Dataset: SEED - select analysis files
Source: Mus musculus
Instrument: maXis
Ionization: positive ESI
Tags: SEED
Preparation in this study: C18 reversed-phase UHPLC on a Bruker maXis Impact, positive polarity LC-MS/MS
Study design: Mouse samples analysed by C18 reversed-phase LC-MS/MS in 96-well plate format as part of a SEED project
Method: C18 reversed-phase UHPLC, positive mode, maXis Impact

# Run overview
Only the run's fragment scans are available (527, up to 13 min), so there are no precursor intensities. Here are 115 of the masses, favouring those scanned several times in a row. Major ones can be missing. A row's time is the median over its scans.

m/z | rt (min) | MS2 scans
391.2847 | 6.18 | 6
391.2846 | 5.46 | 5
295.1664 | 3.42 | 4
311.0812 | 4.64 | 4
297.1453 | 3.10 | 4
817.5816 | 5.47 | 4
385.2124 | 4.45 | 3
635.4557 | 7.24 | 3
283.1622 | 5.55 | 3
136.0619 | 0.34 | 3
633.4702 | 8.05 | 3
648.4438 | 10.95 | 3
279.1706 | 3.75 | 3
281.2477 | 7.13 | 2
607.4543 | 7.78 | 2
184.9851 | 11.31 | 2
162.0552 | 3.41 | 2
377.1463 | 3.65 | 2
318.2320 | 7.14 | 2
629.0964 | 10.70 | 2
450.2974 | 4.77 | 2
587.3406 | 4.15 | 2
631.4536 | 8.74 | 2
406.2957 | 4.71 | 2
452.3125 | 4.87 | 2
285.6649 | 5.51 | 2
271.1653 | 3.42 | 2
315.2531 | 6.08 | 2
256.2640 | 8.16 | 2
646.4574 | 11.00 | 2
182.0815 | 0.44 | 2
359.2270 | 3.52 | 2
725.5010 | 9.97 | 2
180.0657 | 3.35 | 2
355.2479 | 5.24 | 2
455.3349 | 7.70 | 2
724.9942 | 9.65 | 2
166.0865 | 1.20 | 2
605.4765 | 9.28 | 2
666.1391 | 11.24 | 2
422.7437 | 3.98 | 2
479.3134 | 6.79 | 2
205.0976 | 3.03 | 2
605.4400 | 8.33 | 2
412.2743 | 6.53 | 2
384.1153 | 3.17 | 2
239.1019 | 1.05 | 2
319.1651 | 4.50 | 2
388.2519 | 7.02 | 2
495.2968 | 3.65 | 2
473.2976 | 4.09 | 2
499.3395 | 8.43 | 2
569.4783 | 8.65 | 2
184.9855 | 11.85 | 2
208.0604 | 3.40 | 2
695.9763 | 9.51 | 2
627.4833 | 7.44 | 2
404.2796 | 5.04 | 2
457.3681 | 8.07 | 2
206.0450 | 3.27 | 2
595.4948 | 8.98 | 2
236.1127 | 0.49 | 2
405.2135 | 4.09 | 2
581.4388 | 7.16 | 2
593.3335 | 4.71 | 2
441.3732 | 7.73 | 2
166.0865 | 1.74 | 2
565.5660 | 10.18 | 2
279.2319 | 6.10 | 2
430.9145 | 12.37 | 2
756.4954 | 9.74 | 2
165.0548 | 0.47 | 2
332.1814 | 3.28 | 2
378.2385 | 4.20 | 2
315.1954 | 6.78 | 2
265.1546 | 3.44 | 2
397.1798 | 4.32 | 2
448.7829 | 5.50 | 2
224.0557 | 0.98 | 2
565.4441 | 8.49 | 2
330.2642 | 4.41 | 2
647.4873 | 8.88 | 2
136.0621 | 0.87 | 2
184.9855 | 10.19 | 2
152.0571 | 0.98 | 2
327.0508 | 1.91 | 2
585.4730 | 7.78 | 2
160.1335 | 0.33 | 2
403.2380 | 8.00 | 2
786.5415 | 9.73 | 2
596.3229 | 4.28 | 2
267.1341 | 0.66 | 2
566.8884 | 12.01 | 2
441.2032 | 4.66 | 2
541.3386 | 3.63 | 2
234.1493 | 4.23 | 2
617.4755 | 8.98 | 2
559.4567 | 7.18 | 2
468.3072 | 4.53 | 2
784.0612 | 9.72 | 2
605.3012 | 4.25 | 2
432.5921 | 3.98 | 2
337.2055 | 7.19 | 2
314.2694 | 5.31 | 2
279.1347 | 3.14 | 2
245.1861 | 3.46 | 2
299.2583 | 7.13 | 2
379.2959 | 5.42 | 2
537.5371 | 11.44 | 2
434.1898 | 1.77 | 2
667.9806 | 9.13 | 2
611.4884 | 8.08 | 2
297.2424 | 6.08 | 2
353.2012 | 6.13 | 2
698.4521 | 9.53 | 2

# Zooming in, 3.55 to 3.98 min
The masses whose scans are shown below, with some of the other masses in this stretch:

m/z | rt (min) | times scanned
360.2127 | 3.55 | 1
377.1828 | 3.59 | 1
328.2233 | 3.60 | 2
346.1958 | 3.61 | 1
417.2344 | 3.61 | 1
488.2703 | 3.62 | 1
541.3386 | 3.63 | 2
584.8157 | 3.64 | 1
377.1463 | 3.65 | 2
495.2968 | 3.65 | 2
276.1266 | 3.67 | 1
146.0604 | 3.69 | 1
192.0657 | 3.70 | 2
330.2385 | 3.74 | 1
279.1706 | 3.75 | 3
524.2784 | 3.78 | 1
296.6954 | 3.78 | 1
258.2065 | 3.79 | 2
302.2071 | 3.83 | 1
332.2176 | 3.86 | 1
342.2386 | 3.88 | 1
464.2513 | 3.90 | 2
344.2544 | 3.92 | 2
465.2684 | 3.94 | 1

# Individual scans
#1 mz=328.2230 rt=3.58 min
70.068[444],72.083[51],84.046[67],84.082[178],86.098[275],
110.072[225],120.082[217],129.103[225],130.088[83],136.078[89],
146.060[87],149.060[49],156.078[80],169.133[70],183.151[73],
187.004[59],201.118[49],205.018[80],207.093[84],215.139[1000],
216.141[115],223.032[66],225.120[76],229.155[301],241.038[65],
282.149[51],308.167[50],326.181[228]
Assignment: Ion C16H30N3O4+, likely [M+H]+ of C16H29N3O4; structure open. A better scan would help confirm this. Estimated probability 0.93.
Chance of each structure for C16H29N3O4 [M+H]+:
Pro-Val-Ile, CCC(C)C(NC(=O)C(NC(=O)C1CCCN1)C(C)C)C(=O)O 0.18
not listed 0.82
Fragment ions:
229.155: C11H21N2O3+ (C5H9NO lost)
215.139: C10H19N2O3+
156.078: C6H10N3O2+
149.060: C9H9O2+
146.060: C9H8NO+
129.103: C6H13N2O+
120.082: C8H10N+
110.072: C5H8N3+
86.098: C5H12N+

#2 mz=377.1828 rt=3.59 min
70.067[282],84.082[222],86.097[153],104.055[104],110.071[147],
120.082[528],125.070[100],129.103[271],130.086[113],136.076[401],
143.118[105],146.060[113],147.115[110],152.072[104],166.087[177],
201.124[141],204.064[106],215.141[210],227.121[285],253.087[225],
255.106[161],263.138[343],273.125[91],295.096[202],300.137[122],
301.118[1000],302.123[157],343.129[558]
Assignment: Ion formula probably C18H25N4O5+.

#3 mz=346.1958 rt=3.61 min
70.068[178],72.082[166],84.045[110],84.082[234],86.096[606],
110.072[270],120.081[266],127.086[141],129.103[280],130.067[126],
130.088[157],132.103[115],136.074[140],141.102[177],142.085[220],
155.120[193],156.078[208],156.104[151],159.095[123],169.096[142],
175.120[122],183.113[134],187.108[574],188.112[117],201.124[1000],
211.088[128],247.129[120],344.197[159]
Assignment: Ion formula probably C15H28N3O6+. A better scan would help confirm this. Estimated probability 0.61.
Fragment ions:
247.129: C10H19N2O5+ (C5H9NO lost)
201.124: C9H17N2O3+
187.108: C8H15N2O3+
183.113: C9H15N2O2+
156.078: C6H10N3O2+
141.102: C7H13N2O+
129.103: C6H13N2O+
120.081: C8H10N+
110.072: C5H8N3+
86.096: C5H12N+
84.045: C4H6NO+

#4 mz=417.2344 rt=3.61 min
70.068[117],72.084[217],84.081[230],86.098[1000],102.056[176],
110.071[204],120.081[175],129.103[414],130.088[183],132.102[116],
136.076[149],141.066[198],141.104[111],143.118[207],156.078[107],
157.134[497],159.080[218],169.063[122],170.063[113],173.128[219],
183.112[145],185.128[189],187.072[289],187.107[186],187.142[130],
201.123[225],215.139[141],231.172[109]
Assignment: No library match. No formula scored well. Fragments with one fitting formula: 157.134 C8H17N2O+, 143.118 C7H15N2O+, 141.066 C6H9N2O2+, 136.076 C8H10NO+, 129.103 C6H13N2O+, 120.081 C8H10N+, 84.081 C5H10N+.

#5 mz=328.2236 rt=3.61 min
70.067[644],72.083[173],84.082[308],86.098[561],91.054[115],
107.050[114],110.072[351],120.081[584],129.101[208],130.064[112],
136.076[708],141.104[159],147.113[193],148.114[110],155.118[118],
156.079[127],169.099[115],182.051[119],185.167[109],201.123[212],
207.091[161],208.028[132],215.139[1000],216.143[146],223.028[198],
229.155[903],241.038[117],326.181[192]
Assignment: Ion C16H30N3O4+, likely [M+H]+ of C16H29N3O4; structure open. A better scan would help confirm this. Estimated probability 0.93.
Chance of each structure for C16H29N3O4 [M+H]+:
Leu-Pro-Val, CC(C)CC(N)C(=O)N1CCCC1C(=O)NC(C(=O)O)C(C)C 0.25
Ile-Pro-Val, CCC(C)C(N)C(=O)N1CCCC1C(=O)NC(C(=O)O)C(C)C 0.20
not listed 0.55
Fragment ions:
229.155: C11H21N2O3+ (C5H9NO lost)
215.139: C10H19N2O3+
201.123: C9H17N2O3+
155.118: C8H15N2O+
147.113: C6H15N2O2+
136.076: C8H10NO+
120.081: C8H10N+
110.072: C5H8N3+
107.050: C7H7O+
91.054: C7H7+
86.098: C5H12N+

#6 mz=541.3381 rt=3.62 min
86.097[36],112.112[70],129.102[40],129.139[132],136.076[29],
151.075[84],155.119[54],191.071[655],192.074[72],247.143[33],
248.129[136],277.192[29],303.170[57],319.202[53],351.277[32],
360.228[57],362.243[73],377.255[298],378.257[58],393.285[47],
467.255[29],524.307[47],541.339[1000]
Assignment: Ion C30H45N4O5+, likely [M+H]+ of C30H44N4O5; structure open. Estimated probability 0.87.
Fragment ions:
541.339: C30H45N4O5+ (precursor)
467.255: C27H35N2O5+ (C3H10N2 lost)
377.255: C20H33N4O3+
360.228: C20H30N3O3+
351.277: C19H35N4O2+
319.202: C18H27N2O3+
303.170: C17H23N2O3+
277.192: C16H25N2O2+
248.129: C14H18NO3+
191.071: C11H11O3+
155.119: C8H15N2O+
151.075: C9H11O2+
136.076: C8H10NO+
129.139: C7H17N2+
129.102: C6H13N2O+
112.112: C7H14N+
86.097: C5H12N+

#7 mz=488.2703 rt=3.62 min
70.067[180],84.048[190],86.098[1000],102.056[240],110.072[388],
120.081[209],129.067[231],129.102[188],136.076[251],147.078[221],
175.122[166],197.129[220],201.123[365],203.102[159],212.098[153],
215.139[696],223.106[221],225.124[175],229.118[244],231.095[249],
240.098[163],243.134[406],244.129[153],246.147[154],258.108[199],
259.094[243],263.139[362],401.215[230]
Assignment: Ion formula probably C21H38N5O8+. Estimated probability 0.69.
Fragment ions:
401.215: C18H31N3O7+•
259.094: C10H15N2O6+
244.129: C10H18N3O4+
243.134: C11H19N2O4+
240.098: C10H14N3O4+
231.095: C4H15N4O7+
229.118: C10H17N2O4+
225.124: C11H17N2O3+
215.139: C10H19N2O3+
197.129: C10H17N2O2+
147.078: C5H11N2O3+
136.076: C8H10NO+
129.102: C6H13N2O+
129.067: C5H9N2O2+
120.081: C8H10N+
110.072: C5H8N3+
86.098: C5H12N+

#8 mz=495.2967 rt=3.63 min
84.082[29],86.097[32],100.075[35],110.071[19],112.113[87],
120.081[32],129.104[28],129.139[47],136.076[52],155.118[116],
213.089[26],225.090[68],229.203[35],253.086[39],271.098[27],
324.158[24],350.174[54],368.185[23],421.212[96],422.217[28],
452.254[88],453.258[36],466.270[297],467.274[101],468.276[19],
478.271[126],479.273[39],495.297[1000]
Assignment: Ion C28H39N4O4+, likely [M+H]+ of C28H38N4O4; structure open. Estimated probability 0.95.
Chance of each structure for C28H38N4O4 [M+H]+:
O=C1CC2NCCCNCCCCN(CCCN1)C(=O)CCc1ccc(O)c(c1)Oc1ccc2cc1 (in silico) 0.14
O=C1CC2NCCCNCCCCN(CCCN1)C(=O)C(Cc1ccc(O)cc1)c1cc2ccc1O (in silico) 0.03
not listed 0.83
Fragment ions:
495.297: C28H39N4O4+ (precursor)
478.271: C28H36N3O4+ (NH3 lost)
466.270: C27H36N3O4+ (CH3N lost)
452.254: C26H34N3O4+ (C2H5N lost)
421.212: C25H29N2O4+ (C3H10N2 lost)
350.174: C20H22N4O2+•
253.086: C16H13O3+
229.203: C11H25N4O+
225.090: C13H11N3O+•
155.118: C8H15N2O+
136.076: C8H10NO+
129.139: C7H17N2+
120.081: C8H10N+
112.113: C7H14N+
100.075: C5H10NO+
86.097: C5H12N+
84.082: C5H10N+

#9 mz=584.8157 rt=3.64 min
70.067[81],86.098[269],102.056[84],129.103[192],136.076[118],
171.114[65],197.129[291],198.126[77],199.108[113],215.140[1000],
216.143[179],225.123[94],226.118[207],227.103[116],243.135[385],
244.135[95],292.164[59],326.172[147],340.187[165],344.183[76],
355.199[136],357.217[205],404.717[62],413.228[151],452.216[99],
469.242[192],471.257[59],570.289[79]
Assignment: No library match. No formula scored well. Fragments with one fitting formula: 136.076 C8H10NO+, 129.103 C6H13N2O+.

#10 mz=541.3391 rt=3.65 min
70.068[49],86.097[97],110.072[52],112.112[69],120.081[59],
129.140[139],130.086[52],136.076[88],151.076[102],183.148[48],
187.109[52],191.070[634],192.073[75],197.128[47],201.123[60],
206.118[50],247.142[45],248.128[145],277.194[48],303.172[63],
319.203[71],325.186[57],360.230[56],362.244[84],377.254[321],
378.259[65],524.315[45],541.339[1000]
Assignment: Ion C30H45N4O5+, likely [M+H]+ of C30H44N4O5; structure open. Estimated probability 0.71.
Fragment ions:
541.339: C30H45N4O5+ (precursor)
524.315: C30H42N3O5+ (NH3 lost)
377.254: C20H33N4O3+
362.244: C20H32N3O3+
360.230: C20H30N3O3+
319.203: C18H27N2O3+
303.172: C17H23N2O3+
248.128: C14H18NO3+
206.118: C12H16NO2+
191.070: C11H11O3+
187.109: C8H15N2O3+
151.076: C9H11O2+
136.076: C8H10NO+
130.086: C6H12NO2+
129.140: C7H17N2+
120.081: C8H10N+
112.112: C7H14N+
110.072: C5H8N3+
86.097: C5H12N+

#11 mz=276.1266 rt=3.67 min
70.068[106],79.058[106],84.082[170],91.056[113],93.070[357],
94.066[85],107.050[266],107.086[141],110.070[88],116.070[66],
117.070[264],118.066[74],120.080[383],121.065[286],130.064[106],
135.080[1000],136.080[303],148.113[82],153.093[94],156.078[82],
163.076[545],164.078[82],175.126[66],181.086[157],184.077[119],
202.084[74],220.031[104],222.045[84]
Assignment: Ion formula probably C12H22NO4S+. Estimated probability 0.66.
Fragment ions:
181.086: C10H13O3+
163.076: C10H11O2+
135.080: C9H11O+
121.065: C8H9O+
117.070: C9H9+
107.086: C8H11+
107.050: C7H7O+
93.070: C7H9+

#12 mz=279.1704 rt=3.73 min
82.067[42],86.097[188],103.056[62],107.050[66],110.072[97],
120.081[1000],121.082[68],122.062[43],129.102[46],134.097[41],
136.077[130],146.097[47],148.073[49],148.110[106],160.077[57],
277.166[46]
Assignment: Tentatively 2-[[(2S)-2-amino-3-phenylpropanoyl]amino]hexanoic acid, CCCCC(NC(=O)C(N)Cc1ccccc1)C(=O)O or a related isomer (C15H22N2O3, [M+H]+). Estimated probability 0.52. Likely class: Carboxylic acids and derivatives. A better scan would help confirm this.
Fragment ions:
160.077: C10H10NO+
146.097: C10H12N+
134.097: C9H12N+
129.102: C6H13N2O+
120.081: C8H10N+
107.050: C7H7O+
86.097: C5H12N+

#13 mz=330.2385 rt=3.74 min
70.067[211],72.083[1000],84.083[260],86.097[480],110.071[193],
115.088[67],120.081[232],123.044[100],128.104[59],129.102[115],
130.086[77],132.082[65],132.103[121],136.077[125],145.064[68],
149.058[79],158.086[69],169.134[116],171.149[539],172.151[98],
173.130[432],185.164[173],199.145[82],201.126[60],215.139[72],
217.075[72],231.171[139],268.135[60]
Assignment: Ion C16H32N3O4+, likely [M+H]+ of C16H31N3O4; structure open. Estimated probability 0.95.
Fragment ions:
231.171: C11H23N2O3+ (C5H9NO lost)
199.145: C10H19N2O2+
185.164: C10H21N2O+
173.130: C8H17N2O2+
171.149: C9H19N2O+
169.134: C9H17N2O+
132.103: C6H14NO2+
132.082: C9H10N+
129.102: C6H13N2O+
123.044: C7H7O2+
120.081: C8H10N+
110.071: C5H8N3+
86.097: C5H12N+

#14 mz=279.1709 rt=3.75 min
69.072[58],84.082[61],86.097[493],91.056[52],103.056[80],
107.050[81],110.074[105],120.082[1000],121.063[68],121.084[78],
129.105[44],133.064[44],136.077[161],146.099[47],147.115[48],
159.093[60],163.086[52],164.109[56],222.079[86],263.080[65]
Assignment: Tentatively 2-[[(2S)-2-amino-3-phenylpropanoyl]amino]hexanoic acid, CCCCC(NC(=O)C(N)Cc1ccccc1)C(=O)O or a related isomer (C15H22N2O3, [M+H]+). Estimated probability 0.52. Likely class: Carboxylic acids and derivatives. A better scan would help confirm this.
Fragment ions:
159.093: C10H11N2+
136.077: C8H10NO+
120.082: C8H10N+
107.050: C7H7O+
86.097: C5H12N+
84.082: C5H10N+

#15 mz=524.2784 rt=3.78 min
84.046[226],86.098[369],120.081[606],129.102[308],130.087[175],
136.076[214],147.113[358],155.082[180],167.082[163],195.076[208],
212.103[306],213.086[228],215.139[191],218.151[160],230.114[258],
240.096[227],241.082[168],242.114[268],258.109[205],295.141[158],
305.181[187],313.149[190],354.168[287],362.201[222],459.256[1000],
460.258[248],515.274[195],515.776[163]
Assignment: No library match. No formula scored well. Fragments with one fitting formula: 155.082 C7H11N2O2+, 147.113 C6H15N2O2+, 136.076 C8H10NO+, 130.087 C6H12NO2+, 129.102 C6H13N2O+, 120.081 C8H10N+.

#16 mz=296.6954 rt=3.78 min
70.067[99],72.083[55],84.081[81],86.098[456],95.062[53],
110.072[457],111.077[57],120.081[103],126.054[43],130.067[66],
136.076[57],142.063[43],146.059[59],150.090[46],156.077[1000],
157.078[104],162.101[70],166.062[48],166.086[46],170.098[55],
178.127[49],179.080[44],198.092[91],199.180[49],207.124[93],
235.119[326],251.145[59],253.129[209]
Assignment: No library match. No formula scored well. Fragments with one fitting formula: 84.081 C5H10N+.

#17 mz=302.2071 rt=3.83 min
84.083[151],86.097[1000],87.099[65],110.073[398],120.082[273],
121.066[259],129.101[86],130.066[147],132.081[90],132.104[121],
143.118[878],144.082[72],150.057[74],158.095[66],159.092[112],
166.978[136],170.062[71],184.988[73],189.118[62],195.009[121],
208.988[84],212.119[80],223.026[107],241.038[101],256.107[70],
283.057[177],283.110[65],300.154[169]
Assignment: Ion formula probably C14H28N3O4+. A better scan would help confirm this. Estimated probability 0.85.
Fragment ions:
159.092: C10H11N2+
144.082: C10H10N+
143.118: C7H15N2O+
132.081: C9H10N+
130.066: C9H8N+
121.066: C8H9O+
120.082: C8H10N+
86.097: C5H12N+

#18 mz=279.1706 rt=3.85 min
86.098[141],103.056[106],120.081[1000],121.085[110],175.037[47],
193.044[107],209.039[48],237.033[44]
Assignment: Tentatively 2-[[(2S)-2-amino-3-phenylpropanoyl]amino]hexanoic acid, CCCCC(NC(=O)C(N)Cc1ccccc1)C(=O)O or a related isomer (C15H22N2O3, [M+H]+). Estimated probability 0.52. Likely class: Carboxylic acids and derivatives. A better scan would help confirm this.
Fragment ions:
120.081: C8H10N+
86.098: C5H12N+

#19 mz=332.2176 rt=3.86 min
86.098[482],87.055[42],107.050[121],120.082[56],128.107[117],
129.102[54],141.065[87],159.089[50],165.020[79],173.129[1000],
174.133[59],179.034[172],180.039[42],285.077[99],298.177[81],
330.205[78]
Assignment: Ion C15H30N3O5+, likely [M+H]+ of C15H29N3O5; structure open. Estimated probability 0.82.
Fragment ions:
298.177: C14H24N3O4+
179.034: C9H7O4+
173.129: C8H17N2O2+
141.065: C6H9N2O2+
129.102: C6H13N2O+
128.107: C7H14NO+
120.082: C8H10N+
107.050: C7H7O+
87.055: C3H7N2O+

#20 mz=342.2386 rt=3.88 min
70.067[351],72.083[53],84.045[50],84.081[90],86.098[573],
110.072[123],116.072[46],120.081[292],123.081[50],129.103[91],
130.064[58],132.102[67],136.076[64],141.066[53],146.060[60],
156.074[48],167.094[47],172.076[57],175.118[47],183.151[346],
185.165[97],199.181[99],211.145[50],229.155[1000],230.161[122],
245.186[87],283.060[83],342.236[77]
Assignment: Ion formula probably C17H32N3O4+. Another ion of the same compound would help confirm this. Estimated probability 0.84.
Fragment ions:
342.236: C17H32N3O4+ (precursor)
245.186: C12H25N2O3+ (C5H7NO lost)
229.155: C11H21N2O3+
211.145: C11H19N2O2+
199.181: C11H23N2O+
185.165: C10H21N2O+
172.076: C11H10NO+
146.060: C9H8NO+
141.066: C6H9N2O2+
136.076: C8H10NO+
132.102: C6H14NO2+
129.103: C6H13N2O+
123.081: C8H11O+
120.081: C8H10N+
116.072: C5H10NO2+
110.072: C5H8N3+
86.098: C5H12N+
84.081: C5H10N+
84.045: C4H6NO+

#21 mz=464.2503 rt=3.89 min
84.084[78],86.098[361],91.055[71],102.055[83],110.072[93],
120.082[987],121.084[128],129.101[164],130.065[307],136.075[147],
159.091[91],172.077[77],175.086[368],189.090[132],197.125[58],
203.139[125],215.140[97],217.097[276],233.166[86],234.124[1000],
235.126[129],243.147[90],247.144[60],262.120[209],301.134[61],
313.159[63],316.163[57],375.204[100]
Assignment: Ion C22H34N5O6+, likely [M+H]+ of C22H33N5O6; structure open. Estimated probability 0.94. Likely class: Polypeptides.
Chance of each structure for C22H33N5O6 [M+H]+:
CC(C)CC(NC(=O)C(Cc1ccccc1)NC(=O)C(N)CC(N)=O)C(=O)NC(C)C(=O)O (in silico) 0.11
CCC(C)C(NC(=O)C(Cc1ccccc1)NC(=O)C(N)CC(N)=O)C(=O)NC(C)C(=O)O (in silico) 0.04
not listed 0.85
Fragment ions:
375.204: C19H27N4O4+ (C3H7NO2 lost)
301.134: C20H17N2O+
262.120: C13H16N3O3+
247.144: C14H19N2O2+
234.124: C12H16N3O2+
233.166: C14H21N2O+
217.097: C12H13N2O2+
215.140: C10H19N2O3+
203.139: C9H19N2O3+
197.125: C5H17N4O4+
189.090: C10H11N3O+•
175.086: C8H9N5+•
172.077: C11H10NO+
159.091: C10H11N2+
136.075: C8H10NO+
130.065: C9H8N+
120.082: C8H10N+
110.072: C5H8N3+
102.055: C4H8NO2+
91.055: C7H7+

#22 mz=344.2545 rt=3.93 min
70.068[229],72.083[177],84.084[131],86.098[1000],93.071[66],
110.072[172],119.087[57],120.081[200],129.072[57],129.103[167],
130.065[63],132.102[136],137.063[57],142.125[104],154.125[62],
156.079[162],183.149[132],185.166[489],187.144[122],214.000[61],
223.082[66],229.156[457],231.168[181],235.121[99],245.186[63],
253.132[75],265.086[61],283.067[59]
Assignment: Ion C17H34N3O4+, likely [M+H]+ of C17H33N3O4; structure open. Estimated probability 0.93.
Fragment ions:
245.186: C12H25N2O3+ (C5H9NO lost)
229.156: C11H21N2O3+
187.144: C9H19N2O2+
185.166: C10H21N2O+
183.149: C10H19N2O+
132.102: C6H14NO2+
130.065: C9H8N+
129.103: C6H13N2O+
120.081: C8H10N+
119.087: C9H11+
110.072: C5H8N3+

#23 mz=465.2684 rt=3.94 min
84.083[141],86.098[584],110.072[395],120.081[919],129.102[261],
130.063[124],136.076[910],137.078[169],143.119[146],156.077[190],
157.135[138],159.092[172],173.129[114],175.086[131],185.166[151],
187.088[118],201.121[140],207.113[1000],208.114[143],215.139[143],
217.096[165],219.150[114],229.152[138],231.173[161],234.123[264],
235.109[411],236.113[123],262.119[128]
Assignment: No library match. No formula scored well. Fragments with one fitting formula: 173.129 C8H17N2O2+, 159.092 C10H11N2+, 156.077 C6H10N3O2+, 136.076 C8H10NO+, 129.102 C6H13N2O+, 120.081 C8H10N+, 110.072 C5H8N3+.

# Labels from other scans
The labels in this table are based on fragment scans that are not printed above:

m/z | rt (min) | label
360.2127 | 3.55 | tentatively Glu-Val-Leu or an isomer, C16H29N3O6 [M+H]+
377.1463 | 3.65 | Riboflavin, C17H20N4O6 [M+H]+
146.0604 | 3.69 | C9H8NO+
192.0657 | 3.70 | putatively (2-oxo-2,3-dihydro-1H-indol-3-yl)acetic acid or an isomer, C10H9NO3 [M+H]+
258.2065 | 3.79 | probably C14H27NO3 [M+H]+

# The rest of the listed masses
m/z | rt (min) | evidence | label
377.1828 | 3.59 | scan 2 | tentatively C18H25N4O5+
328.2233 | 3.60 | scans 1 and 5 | probably C16H29N3O4 [M+H]+
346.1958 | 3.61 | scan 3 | tentatively C15H28N3O6+
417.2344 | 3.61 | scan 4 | unknown
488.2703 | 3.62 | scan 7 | tentatively C21H38N5O8+
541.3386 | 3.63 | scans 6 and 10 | probably C30H44N4O5 [M+H]+
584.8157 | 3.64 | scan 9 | unknown
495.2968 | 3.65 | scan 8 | probably C28H38N4O4 [M+H]+
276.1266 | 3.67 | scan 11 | tentatively C12H22NO4S+
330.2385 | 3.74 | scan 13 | probably C16H31N3O4 [M+H]+
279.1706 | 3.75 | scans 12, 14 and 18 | tentatively 2-[[(2S)-2-amino-3-phenylpropanoyl]amino]hexanoic acid or an isomer, C15H22N2O3 [M+H]+
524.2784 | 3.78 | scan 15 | unknown
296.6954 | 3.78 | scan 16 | unknown
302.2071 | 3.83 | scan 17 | tentatively C14H28N3O4+
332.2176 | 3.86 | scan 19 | probably C15H29N3O5 [M+H]+
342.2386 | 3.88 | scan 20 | tentatively C17H32N3O4+
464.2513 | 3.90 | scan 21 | probably C22H33N5O6 [M+H]+
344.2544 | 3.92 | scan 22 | probably C17H33N3O4 [M+H]+
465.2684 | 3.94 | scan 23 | unknown